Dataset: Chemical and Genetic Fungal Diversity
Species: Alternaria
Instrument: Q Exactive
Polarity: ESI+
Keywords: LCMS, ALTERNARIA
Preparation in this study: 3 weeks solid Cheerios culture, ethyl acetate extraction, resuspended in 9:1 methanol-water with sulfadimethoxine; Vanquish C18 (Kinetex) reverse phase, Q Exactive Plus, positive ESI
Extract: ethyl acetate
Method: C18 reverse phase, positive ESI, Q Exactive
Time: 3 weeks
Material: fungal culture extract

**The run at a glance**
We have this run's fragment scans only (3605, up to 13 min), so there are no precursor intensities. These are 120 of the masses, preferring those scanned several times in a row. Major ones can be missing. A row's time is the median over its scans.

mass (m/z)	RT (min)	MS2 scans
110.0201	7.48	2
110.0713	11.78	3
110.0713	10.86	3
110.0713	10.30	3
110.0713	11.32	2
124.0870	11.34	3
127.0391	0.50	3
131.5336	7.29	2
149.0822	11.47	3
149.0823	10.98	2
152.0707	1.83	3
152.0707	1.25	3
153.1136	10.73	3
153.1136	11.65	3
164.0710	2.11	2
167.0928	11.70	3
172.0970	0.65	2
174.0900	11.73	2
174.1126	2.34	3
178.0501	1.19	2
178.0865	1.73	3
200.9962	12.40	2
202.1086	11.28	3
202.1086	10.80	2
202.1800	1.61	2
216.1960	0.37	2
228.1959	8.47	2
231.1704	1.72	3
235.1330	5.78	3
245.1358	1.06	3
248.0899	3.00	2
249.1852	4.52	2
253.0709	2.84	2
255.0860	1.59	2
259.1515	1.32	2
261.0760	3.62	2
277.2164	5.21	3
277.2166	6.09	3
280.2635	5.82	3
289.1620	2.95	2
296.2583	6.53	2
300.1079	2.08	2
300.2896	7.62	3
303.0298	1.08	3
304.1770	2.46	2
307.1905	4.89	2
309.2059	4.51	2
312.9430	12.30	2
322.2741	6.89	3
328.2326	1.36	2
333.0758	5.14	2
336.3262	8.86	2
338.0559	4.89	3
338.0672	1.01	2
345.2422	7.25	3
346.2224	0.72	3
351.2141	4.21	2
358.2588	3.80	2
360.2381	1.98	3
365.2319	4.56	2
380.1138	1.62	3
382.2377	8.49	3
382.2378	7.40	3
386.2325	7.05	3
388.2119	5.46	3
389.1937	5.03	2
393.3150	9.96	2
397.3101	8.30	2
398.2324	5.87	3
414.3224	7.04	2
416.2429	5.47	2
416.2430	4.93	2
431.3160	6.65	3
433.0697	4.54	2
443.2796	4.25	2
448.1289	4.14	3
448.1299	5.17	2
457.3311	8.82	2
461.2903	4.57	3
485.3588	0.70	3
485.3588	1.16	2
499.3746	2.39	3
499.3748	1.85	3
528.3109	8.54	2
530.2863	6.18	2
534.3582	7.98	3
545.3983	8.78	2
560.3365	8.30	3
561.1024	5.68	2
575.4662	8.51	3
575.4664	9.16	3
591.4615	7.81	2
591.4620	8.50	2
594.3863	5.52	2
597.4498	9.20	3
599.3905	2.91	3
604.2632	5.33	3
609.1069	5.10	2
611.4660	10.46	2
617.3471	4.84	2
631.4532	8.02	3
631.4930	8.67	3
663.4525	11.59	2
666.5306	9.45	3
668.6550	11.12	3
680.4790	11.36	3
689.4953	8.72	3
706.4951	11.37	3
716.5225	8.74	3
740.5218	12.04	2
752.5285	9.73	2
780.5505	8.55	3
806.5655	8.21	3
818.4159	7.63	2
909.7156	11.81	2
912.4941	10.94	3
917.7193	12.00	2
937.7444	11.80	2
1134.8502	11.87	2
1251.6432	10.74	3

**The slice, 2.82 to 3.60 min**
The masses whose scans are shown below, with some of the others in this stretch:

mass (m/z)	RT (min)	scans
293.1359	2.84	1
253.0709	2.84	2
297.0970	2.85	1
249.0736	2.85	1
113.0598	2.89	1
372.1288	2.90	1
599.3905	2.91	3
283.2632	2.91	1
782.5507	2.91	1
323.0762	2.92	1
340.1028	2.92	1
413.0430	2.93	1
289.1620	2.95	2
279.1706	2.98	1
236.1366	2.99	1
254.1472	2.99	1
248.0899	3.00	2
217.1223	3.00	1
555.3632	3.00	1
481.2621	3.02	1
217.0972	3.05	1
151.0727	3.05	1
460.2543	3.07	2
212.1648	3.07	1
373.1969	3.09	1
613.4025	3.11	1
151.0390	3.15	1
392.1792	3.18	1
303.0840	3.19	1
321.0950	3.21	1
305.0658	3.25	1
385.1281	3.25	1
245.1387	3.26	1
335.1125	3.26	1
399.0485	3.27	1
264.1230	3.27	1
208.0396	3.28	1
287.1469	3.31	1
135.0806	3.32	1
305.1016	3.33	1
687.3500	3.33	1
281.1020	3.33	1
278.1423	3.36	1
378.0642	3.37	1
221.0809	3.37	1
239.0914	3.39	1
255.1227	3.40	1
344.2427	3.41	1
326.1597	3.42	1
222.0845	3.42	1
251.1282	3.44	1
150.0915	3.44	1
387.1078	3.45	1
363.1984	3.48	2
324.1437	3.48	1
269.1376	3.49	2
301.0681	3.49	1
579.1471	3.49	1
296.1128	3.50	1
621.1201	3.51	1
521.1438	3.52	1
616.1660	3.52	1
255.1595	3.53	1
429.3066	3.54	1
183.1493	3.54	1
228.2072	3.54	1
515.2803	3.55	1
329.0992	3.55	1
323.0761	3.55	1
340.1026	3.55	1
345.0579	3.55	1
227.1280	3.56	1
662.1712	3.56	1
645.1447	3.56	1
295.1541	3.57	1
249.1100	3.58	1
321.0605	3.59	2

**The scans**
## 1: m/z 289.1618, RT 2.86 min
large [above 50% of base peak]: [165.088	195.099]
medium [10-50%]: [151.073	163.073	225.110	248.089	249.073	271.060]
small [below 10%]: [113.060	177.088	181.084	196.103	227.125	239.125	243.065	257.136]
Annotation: Likely formula C10H20N6O4 ([M+H]+, ion C10H21N6O4+).

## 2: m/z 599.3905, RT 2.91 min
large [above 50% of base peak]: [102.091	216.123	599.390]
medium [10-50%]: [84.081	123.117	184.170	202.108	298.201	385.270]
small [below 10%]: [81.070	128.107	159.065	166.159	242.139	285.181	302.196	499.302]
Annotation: Candidate ion formulas, none certain: C31H55N2O9+, score 0.66. If C31H55N2O9+: peaks explained: 499.302 C25H43N2O8+, 385.270 C20H37N2O5+, 302.196 C15H28NO5+, 298.201 C16H28NO4+, 285.181 C14H25N2O4+, 242.139 C12H20NO4+, 216.123 C10H18NO4+, 202.108 C9H16NO4+, 184.170 C11H22NO+, 166.159 C11H20N+, 159.065 C7H11O4+, 128.107 C7H14NO+, 123.117 C9H15+, 102.091 C5H12NO+, 84.081 C5H10N+, 81.070 C6H9+. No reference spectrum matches.

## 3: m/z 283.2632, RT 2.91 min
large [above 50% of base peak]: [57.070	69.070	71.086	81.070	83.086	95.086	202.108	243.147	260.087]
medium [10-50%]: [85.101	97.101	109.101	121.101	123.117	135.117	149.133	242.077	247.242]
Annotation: Composition C18H35O2+; not identified further. Estimated probability 1.00. Class: Fatty Acyls.
Peaks:
- m/z 247.242 C18H31+ (loss of 2 H2O)
- m/z 149.133 C11H17+
- m/z 135.117 C10H15+
- m/z 123.117 C9H15+
- m/z 109.101 C8H13+
- m/z 97.101 C7H13+
- m/z 95.086 C7H11+
- m/z 85.101 C6H13+
- m/z 83.086 C6H11+
- m/z 81.070 C6H9+
- m/z 71.086 C5H11+
- m/z 69.070 C5H9+
- m/z 57.070 C4H9+

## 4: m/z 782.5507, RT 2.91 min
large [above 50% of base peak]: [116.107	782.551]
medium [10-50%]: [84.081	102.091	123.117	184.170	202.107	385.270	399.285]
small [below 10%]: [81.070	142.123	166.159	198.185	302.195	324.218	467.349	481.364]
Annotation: Fragments with one fitting formula: 166.159 C11H20N+, 142.123 C8H16NO+, 123.117 C9H15+, 116.107 C6H14NO+, 102.091 C5H12NO+, 84.081 C5H10N+. Commonly read as 84.081 (lysine or pipecolate immonium), though other structures fit. No formula scored well. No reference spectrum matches.

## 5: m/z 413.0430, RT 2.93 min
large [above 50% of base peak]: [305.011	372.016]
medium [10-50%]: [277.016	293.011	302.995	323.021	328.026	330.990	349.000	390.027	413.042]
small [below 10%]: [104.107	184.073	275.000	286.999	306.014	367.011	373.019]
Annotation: Likely iron adduct ion: FeC18H17N2O6+. Estimated probability 0.66.

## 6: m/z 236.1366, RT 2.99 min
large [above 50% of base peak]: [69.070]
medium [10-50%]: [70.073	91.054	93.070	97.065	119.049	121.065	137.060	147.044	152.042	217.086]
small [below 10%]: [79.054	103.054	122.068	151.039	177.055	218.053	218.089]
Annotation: Composition C14H19O3+; not identified further. The selected precursor is its M+1 isotope peak. Estimated probability 0.97.

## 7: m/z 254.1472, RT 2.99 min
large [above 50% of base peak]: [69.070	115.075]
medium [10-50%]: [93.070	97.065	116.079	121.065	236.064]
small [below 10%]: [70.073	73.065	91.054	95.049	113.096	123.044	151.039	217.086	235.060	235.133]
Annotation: Fragments with one fitting formula: 115.075 C6H11O2+, 113.096 C7H13O+, 97.065 C6H9O+, 73.065 C4H9O+, 69.070 C5H9+. No formula scored well. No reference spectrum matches.

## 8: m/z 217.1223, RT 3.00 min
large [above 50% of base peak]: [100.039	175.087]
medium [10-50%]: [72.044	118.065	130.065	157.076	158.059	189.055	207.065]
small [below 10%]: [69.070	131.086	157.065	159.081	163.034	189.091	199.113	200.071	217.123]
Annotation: Ion formula probably C14H17O2+. Some main peaks are unassigned, so the spectrum may be mixed.

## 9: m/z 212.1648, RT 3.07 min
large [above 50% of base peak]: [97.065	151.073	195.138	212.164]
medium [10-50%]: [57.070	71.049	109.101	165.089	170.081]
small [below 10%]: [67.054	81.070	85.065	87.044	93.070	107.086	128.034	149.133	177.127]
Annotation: Composition C12H22NO2+; not identified further. Estimated probability 0.99.
Peaks:
- m/z 212.164 precursor
- m/z 195.138 C12H19O2+ (loss of NH3)
- m/z 177.127 C12H17O+ (loss of H2O + NH3)
- m/z 149.133 C11H17+ (loss of CH5NO2)
- m/z 109.101 C8H13+
- m/z 107.086 C8H11+
- m/z 97.065 C6H9O+
- m/z 93.070 C7H9+
- m/z 87.044 C4H7O2+
- m/z 85.065 C5H9O+
- m/z 81.070 C6H9+
- m/z 71.049 C4H7O+
- m/z 67.054 C5H7+
- m/z 57.070 C4H9+

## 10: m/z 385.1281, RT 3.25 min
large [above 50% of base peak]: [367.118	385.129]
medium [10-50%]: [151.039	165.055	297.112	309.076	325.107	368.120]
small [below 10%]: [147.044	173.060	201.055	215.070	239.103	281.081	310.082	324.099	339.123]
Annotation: Likely formula C21H20O7 ([M+H]+, ion C21H21O7+). Estimated probability 0.87.
Peaks:
- m/z 385.129 precursor
- m/z 367.118 C21H19O6+ (loss of H2O)
- m/z 339.123 C20H19O5+ (loss of CH2O2)
- m/z 325.107 C19H17O5+ (loss of C2H4O2)
- m/z 309.076 C18H13O5+ (loss of C3H8O2)
- m/z 297.112 C18H17O4+ (loss of C3H4O3)
- m/z 281.081 C17H13O4+
- m/z 215.070 C13H11O3+
- m/z 201.055 C12H9O3+
- m/z 173.060 C11H9O2+
- m/z 165.055 C9H9O3+
- m/z 151.039 C8H7O3+
- m/z 147.044 C9H7O2+

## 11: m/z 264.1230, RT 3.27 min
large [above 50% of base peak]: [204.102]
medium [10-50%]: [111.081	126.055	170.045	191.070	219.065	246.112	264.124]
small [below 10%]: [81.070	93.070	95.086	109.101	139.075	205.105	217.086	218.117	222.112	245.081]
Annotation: Likely formula C14H17NO4 ([M+H]+, ion C14H18NO4+). Estimated probability 0.86.
Peaks:
- m/z 264.124 precursor
- m/z 246.112 C14H16NO3+ (loss of H2O)
- m/z 222.112 C12H16NO3+ (loss of C2H2O)
- m/z 219.065 C12H11O4+ (loss of C2H7N)
- m/z 218.117 C13H16NO2+ (loss of CH2O2)
- m/z 217.086 C13H13O3+ (loss of CH5NO)
- m/z 204.102 C12H14NO2+ (loss of C2H4O2)
- m/z 191.070 C11H11O3+ (loss of C3H7NO)
- m/z 170.045 C7H8NO4+ (loss of C7H10)
- m/z 139.075 C8H11O2+
- m/z 126.055 C6H8NO2+
- m/z 111.081 C7H11O+
- m/z 109.101 C8H13+
- m/z 95.086 C7H11+
- m/z 93.070 C7H9+
- m/z 81.070 C6H9+

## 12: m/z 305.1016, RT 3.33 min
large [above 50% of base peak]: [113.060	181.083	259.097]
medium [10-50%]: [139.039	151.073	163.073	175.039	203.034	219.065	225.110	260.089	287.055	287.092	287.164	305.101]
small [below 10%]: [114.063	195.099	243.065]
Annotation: Likely formula C16H16O6 ([M+H]+, ion C16H17O6+). Estimated probability 0.91.
Peaks:
- m/z 305.101 precursor
- m/z 287.092 C16H15O5+ (loss of H2O)
- m/z 259.097 C15H15O4+ (loss of CH2O2)
- m/z 243.065 C14H11O4+ (loss of C2H6O2)
- m/z 219.065 C12H11O4+ (loss of C4H6O2)
- m/z 203.034 C11H7O4+
- m/z 175.039 C10H7O3+
- m/z 139.039 C7H7O3+
- m/z 113.060 C6H9O2+

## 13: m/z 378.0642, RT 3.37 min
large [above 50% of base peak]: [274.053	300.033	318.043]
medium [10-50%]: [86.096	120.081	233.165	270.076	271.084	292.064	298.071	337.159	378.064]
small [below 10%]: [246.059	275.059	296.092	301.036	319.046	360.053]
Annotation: Ion formula probably C17H16NO7S+. Estimated probability 0.56.
Peaks:
- m/z 378.064 precursor
- m/z 318.043 C15H12NO5S+ (loss of C2H4O2)
- m/z 300.033 C15H10NO4S+ (loss of C2H6O3)
- m/z 298.071 C16H12NO5+ (loss of CH4O2S)
- m/z 296.092 C17H14NO4+ (loss of H2O3S)
- m/z 292.064 C14H14NO4S+ (loss of C3H2O3)
- m/z 274.053 C14H12NO3S+
- m/z 271.084 C15H13NO4+•
- m/z 270.076 C15H12NO4+
- m/z 246.059 C13H12NO2S+
- m/z 120.081 C8H10N+

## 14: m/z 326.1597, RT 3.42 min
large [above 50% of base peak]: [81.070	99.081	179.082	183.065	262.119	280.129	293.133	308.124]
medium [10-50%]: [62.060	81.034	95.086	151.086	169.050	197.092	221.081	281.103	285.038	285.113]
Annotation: Composition C16H24NO6+; not identified further. Estimated probability 1.00.
Peaks:
- m/z 221.081 C12H13O4+
- m/z 183.065 C9H11O4+
- m/z 169.050 C8H9O4+
- m/z 99.081 C6H11O+
- m/z 95.086 C7H11+
- m/z 81.070 C6H9+
- m/z 81.034 C5H5O+

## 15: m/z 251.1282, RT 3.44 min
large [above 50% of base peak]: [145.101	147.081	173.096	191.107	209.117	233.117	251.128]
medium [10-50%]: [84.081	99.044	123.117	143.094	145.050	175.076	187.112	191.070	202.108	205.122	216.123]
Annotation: Level 4: C14H19O4+.
Peaks:
- m/z 251.128 precursor
- m/z 233.117 C14H17O3+ (loss of H2O)
- m/z 209.117 C12H17O3+ (loss of C2H2O)
- m/z 205.122 C13H17O2+ (loss of CH2O2)
- m/z 191.107 C12H15O2+ (loss of C2H4O2)
- m/z 191.070 C11H11O3+ (loss of C3H8O)
- m/z 187.112 C13H15O+ (loss of CH2O2 + H2O)
- m/z 175.076 C11H11O2+ (loss of C3H8O2)
- m/z 173.096 C12H13O+ (loss of C2H6O3)
- m/z 147.081 C10H11O+
- m/z 145.101 C11H13+
- m/z 145.050 C6H9O4+
- m/z 123.117 C9H15+
- m/z 99.044 C5H7O2+

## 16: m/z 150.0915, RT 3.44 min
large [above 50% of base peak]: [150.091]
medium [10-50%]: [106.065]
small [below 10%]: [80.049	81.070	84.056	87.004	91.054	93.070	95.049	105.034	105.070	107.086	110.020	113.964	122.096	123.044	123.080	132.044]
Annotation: Composition C9H12NO+; not identified further. Estimated probability 0.99.
Peaks:
- m/z 150.091 precursor
- m/z 123.080 C8H11O+ (loss of HCN)
- m/z 122.096 C8H12N+ (loss of CO)
- m/z 107.086 C8H11+ (loss of HNCO)
- m/z 106.065 C7H8N+ (loss of C2H4O)
- m/z 105.070 C8H9+ (loss of CH3NO)
- m/z 105.034 C7H5O+ (loss of C2H7N)
- m/z 95.049 C6H7O+ (loss of C3H5N)
- m/z 93.070 C7H9+ (loss of C2H3NO)
- m/z 91.054 C7H7+ (loss of C2H5NO)
- m/z 81.070 C6H9+ (loss of C3H3NO)
- m/z 80.049 C5H6N+ (loss of C4H6O)

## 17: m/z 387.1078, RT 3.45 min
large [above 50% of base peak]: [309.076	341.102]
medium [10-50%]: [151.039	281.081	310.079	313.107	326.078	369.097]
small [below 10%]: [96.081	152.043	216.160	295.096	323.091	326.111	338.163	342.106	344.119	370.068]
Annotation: Likely formula C20H18O8 ([M+H]+, ion C20H19O8+). Estimated probability 0.95.
Peaks:
- m/z 369.097 C20H17O7+ (loss of H2O)
- m/z 341.102 C19H17O6+ (loss of CH2O2)
- m/z 326.078 C18H14O6+•
- m/z 323.091 C19H15O5+ (loss of CH2O2 + H2O)
- m/z 313.107 C18H17O5+ (loss of C2H2O3)
- m/z 309.076 C18H13O5+ (loss of C2H6O3)
- m/z 295.096 C18H15O4+ (loss of C2H4O4)
- m/z 281.081 C17H13O4+
- m/z 151.039 C8H7O3+

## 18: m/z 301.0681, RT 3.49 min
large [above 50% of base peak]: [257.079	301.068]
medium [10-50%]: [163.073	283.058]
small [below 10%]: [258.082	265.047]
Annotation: Likely formula C14H14O6 ([M+Na]+, ion C14H14NaO6+). Estimated probability 0.97.
Possible structures for C14H14O6 [M+Na]+ (probability):
- 0.12 Alternarienonic acid, COc1cc(O)c(C(=O)O)c(C2=C(C)CC(O)C2=O)c1
- 0.03 COc1cc(O)c2c(c1)C(C(=O)O)=C(C)CC(O)C2=O
- 0.85 something else
Peaks:
- m/z 301.068 precursor
- m/z 283.058 C14H12NaO5+ (loss of H2O)
- m/z 257.079 C13H14NaO4+ (loss of CO2)

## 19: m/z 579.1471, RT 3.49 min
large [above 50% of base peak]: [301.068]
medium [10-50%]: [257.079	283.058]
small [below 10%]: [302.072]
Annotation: Elutes with scan 18, and the two masses fit one molecule, C14H14O6, as [M+Na]+ there and [2M+Na]+ here. So this ion is probably C28H28NaO12+.
Peaks:
- m/z 301.068 C14H14NaO6+
- m/z 283.058 C14H12NaO5+
- m/z 257.079 C13H14NaO4+

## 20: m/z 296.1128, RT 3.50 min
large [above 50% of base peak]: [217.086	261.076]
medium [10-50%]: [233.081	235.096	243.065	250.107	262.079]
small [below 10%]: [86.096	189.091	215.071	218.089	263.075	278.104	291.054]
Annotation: Appears at about the same time as scan 18, and together they fit one molecule, C14H14O6, as [M+Na]+ there and [M+NH4]+ here. So this ion is probably C14H18NO6+.
Peaks:
- m/z 261.076 C14H13O5+ (loss of H2O + NH3)
- m/z 250.107 C13H16NO4+ (loss of CH2O2)
- m/z 243.065 C14H11O4+ (loss of 2 H2O + NH3)
- m/z 235.096 C13H15O4+ (loss of CH3NO2)
- m/z 233.081 C13H13O4+ (loss of CH5NO2)
- m/z 217.086 C13H13O3+ (loss of CH5NO3)
- m/z 215.071 C13H11O3+
- m/z 189.091 C12H13O2+

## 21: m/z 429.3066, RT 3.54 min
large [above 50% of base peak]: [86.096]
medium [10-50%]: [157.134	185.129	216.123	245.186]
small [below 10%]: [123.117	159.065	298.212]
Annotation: Likely formula C21H40N4O5 ([M+H]+, ion C21H41N4O5+). Estimated probability 0.85.
Peaks:
- m/z 298.212 C15H28N3O3+
- m/z 245.186 C12H25N2O3+
- m/z 216.123 C10H18NO4+
- m/z 185.129 C9H17N2O2+
- m/z 159.065 C7H11O4+
- m/z 157.134 C8H17N2O+
- m/z 123.117 C9H15+
- m/z 86.096 C5H12N+

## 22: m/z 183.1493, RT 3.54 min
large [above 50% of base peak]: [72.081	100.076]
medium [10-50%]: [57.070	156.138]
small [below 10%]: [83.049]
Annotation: Composition C10H19N2O+; not identified further. Estimated probability 1.00.
Peaks:
- m/z 156.138 C9H18NO+ (loss of HCN)
- m/z 100.076 C5H10NO+ (loss of C5H9N)
- m/z 83.049 C5H7O+
- m/z 72.081 C4H10N+
- m/z 57.070 C4H9+

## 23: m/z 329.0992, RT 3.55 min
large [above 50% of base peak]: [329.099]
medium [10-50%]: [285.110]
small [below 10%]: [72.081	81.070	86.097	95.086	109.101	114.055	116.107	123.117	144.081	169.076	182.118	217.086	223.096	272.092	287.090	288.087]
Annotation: Losses from the precursor: C2H2O to 287.090, CO2 to 285.110. Fragments with one fitting formula: 144.081 C10H10N+, 123.117 C9H15+, 116.107 C6H14NO+, 114.055 C5H8NO2+, 109.101 C8H13+, 95.086 C7H11+, 86.097 C5H12N+, 81.070 C6H9+, 72.081 C4H10N+. Commonly read as 86.097 (leucine or isoleucine immonium), though other structures fit. No formula scored well. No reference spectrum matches.

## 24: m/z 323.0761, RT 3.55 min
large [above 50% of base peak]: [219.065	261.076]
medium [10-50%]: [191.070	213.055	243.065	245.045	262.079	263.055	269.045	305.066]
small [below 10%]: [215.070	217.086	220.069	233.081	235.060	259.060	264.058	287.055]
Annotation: Composition C15H15O8+; not identified further. Estimated probability 1.00.
Peaks:
- m/z 305.066 C15H13O7+ (loss of H2O)
- m/z 287.055 C15H11O6+ (loss of 2 H2O)
- m/z 269.045 C15H9O5+ (loss of 3 H2O)
- m/z 263.055 C13H11O6+ (loss of C2H4O2)
- m/z 261.076 C14H13O5+ (loss of CH2O3)
- m/z 259.060 C14H11O5+ (loss of CH2O2 + H2O)
- m/z 245.045 C13H9O5+ (loss of C2H6O3)
- m/z 243.065 C14H11O4+ (loss of CH4O4)
- m/z 235.060 C12H11O5+ (loss of C3H4O3)
- m/z 233.081 C13H13O4+ (loss of C2H2O4)
- m/z 219.065 C12H11O4+
- m/z 217.086 C13H13O3+
- m/z 215.070 C13H11O3+
- m/z 213.055 C13H9O3+
- m/z 191.070 C11H11O3+

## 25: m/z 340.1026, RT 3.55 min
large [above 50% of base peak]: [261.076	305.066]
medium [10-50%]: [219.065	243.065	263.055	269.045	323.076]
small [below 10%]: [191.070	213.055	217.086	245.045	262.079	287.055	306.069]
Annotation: Composition C15H18NO8+; not identified further. Estimated probability 1.00.
Peaks:
- m/z 323.076 C15H15O8+ (loss of NH3)
- m/z 305.066 C15H13O7+ (loss of H2O + NH3)
- m/z 287.055 C15H11O6+ (loss of 2 H2O + NH3)
- m/z 269.045 C15H9O5+
- m/z 263.055 C13H11O6+ (loss of C2H7NO2)
- m/z 261.076 C14H13O5+ (loss of CH5NO3)
- m/z 245.045 C13H9O5+
- m/z 243.065 C14H11O4+
- m/z 219.065 C12H11O4+
- m/z 217.086 C13H13O3+
- m/z 213.055 C13H9O3+
- m/z 191.070 C11H11O3+

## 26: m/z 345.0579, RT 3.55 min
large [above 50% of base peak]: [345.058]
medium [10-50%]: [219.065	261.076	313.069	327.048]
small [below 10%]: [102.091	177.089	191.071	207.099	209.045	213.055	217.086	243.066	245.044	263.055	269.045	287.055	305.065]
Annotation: Ion formula probably C15H14NaO8+. Estimated probability 0.81.
Peaks:
- m/z 345.058 precursor
- m/z 327.048 C15H12NaO7+ (loss of H2O)
- m/z 305.065 C15H13O7+ (loss of HNaO)
- m/z 287.055 C15H11O6+
- m/z 269.045 C15H9O5+
- m/z 263.055 C13H11O6+ (loss of C2H3NaO2)
- m/z 261.076 C14H13O5+ (loss of CHNaO3)
- m/z 245.044 C13H9O5+
- m/z 243.066 C14H11O4+
- m/z 219.065 C12H11O4+
- m/z 217.086 C13H13O3+
- m/z 213.055 C13H9O3+
- m/z 209.045 C10H9O5+
- m/z 191.071 C11H11O3+

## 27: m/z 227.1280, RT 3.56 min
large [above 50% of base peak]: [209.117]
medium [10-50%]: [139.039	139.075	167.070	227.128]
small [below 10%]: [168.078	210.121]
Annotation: Composition C12H19O4+; not identified further. Estimated probability 1.00.
Peaks:
- m/z 227.128 precursor
- m/z 209.117 C12H17O3+ (loss of H2O)
- m/z 167.070 C9H11O3+ (loss of C3H8O)
- m/z 139.075 C8H11O2+ (loss of C4H8O2)
- m/z 139.039 C7H7O3+ (loss of C5H12O)

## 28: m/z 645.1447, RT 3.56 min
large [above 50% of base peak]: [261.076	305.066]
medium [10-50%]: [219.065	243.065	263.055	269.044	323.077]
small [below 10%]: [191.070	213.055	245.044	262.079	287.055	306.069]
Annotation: Composition C30H29O16+; not identified further. Estimated probability 0.94.
Peaks:
- m/z 323.077 C15H15O8+
- m/z 305.066 C15H13O7+
- m/z 287.055 C15H11O6+
- m/z 269.044 C15H9O5+
- m/z 263.055 C13H11O6+
- m/z 261.076 C14H13O5+
- m/z 245.044 C13H9O5+
- m/z 243.065 C14H11O4+
- m/z 219.065 C12H11O4+
- m/z 213.055 C13H9O3+
- m/z 191.070 C11H11O3+

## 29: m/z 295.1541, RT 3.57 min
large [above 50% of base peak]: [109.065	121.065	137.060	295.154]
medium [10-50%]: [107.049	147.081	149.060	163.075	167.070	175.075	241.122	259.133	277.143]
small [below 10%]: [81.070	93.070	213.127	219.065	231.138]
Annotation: Likely formula C16H22O5 ([M+H]+, ion C16H23O5+). Estimated probability 0.95.
Peaks:
- m/z 295.154 precursor
- m/z 277.143 C16H21O4+ (loss of H2O)
- m/z 259.133 C16H19O3+ (loss of 2 H2O)
- m/z 241.122 C16H17O2+ (loss of 3 H2O)
- m/z 231.138 C15H19O2+ (loss of CH2O2 + H2O)
- m/z 213.127 C15H17O+
- m/z 175.075 C11H11O2+
- m/z 167.070 C9H11O3+
- m/z 163.075 C10H11O2+
- m/z 149.060 C9H9O2+
- m/z 147.081 C10H11O+
- m/z 137.060 C8H9O2+
- m/z 121.065 C8H9O+
- m/z 109.065 C7H9O+
- m/z 107.049 C7H7O+
- m/z 93.070 C7H9+
- m/z 81.070 C6H9+

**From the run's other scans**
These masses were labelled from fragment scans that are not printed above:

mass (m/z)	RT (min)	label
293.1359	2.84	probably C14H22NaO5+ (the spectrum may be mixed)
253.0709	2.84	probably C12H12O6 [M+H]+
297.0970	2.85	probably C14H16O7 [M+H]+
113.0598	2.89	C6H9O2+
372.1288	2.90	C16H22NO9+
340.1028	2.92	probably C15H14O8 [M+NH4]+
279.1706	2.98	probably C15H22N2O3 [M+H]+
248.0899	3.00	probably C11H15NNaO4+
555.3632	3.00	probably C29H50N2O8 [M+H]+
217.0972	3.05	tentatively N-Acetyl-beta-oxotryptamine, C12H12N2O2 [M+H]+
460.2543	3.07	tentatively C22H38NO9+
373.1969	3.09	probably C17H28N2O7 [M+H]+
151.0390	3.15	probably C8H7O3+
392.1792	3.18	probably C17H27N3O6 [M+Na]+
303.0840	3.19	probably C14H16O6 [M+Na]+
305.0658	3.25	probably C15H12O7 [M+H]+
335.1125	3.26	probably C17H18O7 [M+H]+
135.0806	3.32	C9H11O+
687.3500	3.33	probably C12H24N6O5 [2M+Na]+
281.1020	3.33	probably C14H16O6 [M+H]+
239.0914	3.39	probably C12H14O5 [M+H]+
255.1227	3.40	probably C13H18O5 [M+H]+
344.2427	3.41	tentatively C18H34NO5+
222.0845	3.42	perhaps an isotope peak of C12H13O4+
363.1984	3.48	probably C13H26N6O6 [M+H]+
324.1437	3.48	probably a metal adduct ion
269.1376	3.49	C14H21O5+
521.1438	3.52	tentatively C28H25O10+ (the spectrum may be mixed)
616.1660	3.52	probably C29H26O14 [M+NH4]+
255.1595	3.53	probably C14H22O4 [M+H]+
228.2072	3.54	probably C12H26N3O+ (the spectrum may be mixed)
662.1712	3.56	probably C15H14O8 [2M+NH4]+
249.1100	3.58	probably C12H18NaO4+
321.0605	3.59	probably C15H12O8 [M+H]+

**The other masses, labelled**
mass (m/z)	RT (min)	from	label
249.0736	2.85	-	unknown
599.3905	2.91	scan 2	unknown
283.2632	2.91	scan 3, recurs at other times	C18H35O2+ (perhaps background, or a peak's tail)
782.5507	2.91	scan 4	unknown
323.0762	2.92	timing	probably [M+H]+ of the molecule that gives 340.1028 (C15H14O8)
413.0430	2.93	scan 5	probably an iron adduct ion
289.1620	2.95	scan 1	probably C10H20N6O4 [M+H]+
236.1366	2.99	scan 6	perhaps an isotope peak of C14H19O3+
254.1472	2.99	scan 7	unknown
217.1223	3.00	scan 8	tentatively C14H17O2+ (the spectrum may be mixed)
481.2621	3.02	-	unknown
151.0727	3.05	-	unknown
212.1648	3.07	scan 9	C12H22NO2+
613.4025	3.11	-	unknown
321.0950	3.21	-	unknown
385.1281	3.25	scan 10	probably C21H20O7 [M+H]+
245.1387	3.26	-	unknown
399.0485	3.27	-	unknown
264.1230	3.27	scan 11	probably C14H17NO4 [M+H]+
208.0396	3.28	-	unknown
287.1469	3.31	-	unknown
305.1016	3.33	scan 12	probably C16H16O6 [M+H]+
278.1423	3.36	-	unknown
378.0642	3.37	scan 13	tentatively C17H16NO7S+
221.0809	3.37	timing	probably [M+H-H2O]+ of the molecule that gives 239.0914 (C12H14O5)
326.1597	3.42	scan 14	C16H24NO6+
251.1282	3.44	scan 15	C14H19O4+
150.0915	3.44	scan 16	C9H12NO+
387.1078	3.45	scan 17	probably C20H18O8 [M+H]+
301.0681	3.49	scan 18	probably C14H14O6 [M+Na]+
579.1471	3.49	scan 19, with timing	probably [2M+Na]+ of the molecule that gives 301.0681 (C14H14O6)
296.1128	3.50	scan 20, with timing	probably [M+NH4]+ of the molecule that gives 301.0681 (C14H14O6)
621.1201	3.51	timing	probably [M+Na]+ of the molecule that gives 616.1660 (C29H26O14)
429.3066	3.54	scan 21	probably C21H40N4O5 [M+H]+
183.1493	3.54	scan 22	C10H19N2O+
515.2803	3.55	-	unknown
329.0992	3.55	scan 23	unknown
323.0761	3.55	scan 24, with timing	probably [M+H]+ of the molecule that gives 662.1712 (C15H14O8)
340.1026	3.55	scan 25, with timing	probably [M+NH4]+ of the molecule that gives 662.1712 (C15H14O8)
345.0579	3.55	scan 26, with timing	probably [M+Na]+ of the molecule that gives 662.1712 (C15H14O8)
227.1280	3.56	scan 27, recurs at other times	C12H19O4+ (perhaps background, or a peak's tail)
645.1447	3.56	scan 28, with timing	probably [2M+H]+ of the molecule that gives 662.1712 (C15H14O8)
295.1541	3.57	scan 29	probably C16H22O5 [M+H]+

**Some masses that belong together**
- At 2.92 min, 2 masses probably come from one molecule, C15H14O8: 340.1028 [M+NH4]+ and 323.0762 [M+H]+.
- At 3.39 min, 2 masses probably come from one molecule, C12H14O5: 239.0914 [M+H]+ and 221.0809 [M+H-H2O]+.
- At 3.49 min, 3 masses probably come from one molecule, C14H14O6: 301.0681 [M+Na]+, 296.1128 [M+NH4]+ and 579.1471 [2M+Na]+.
- At 3.52 min, 2 masses probably come from one molecule, C29H26O14: 616.1660 [M+NH4]+ and 621.1201 [M+Na]+.
- At 3.56 min, 5 masses probably come from one molecule, C15H14O8: 662.1712 [2M+NH4]+, 323.0761 [M+H]+, 345.0579 [M+Na]+, 340.1026 [M+NH4]+ and 645.1447 [2M+H]+.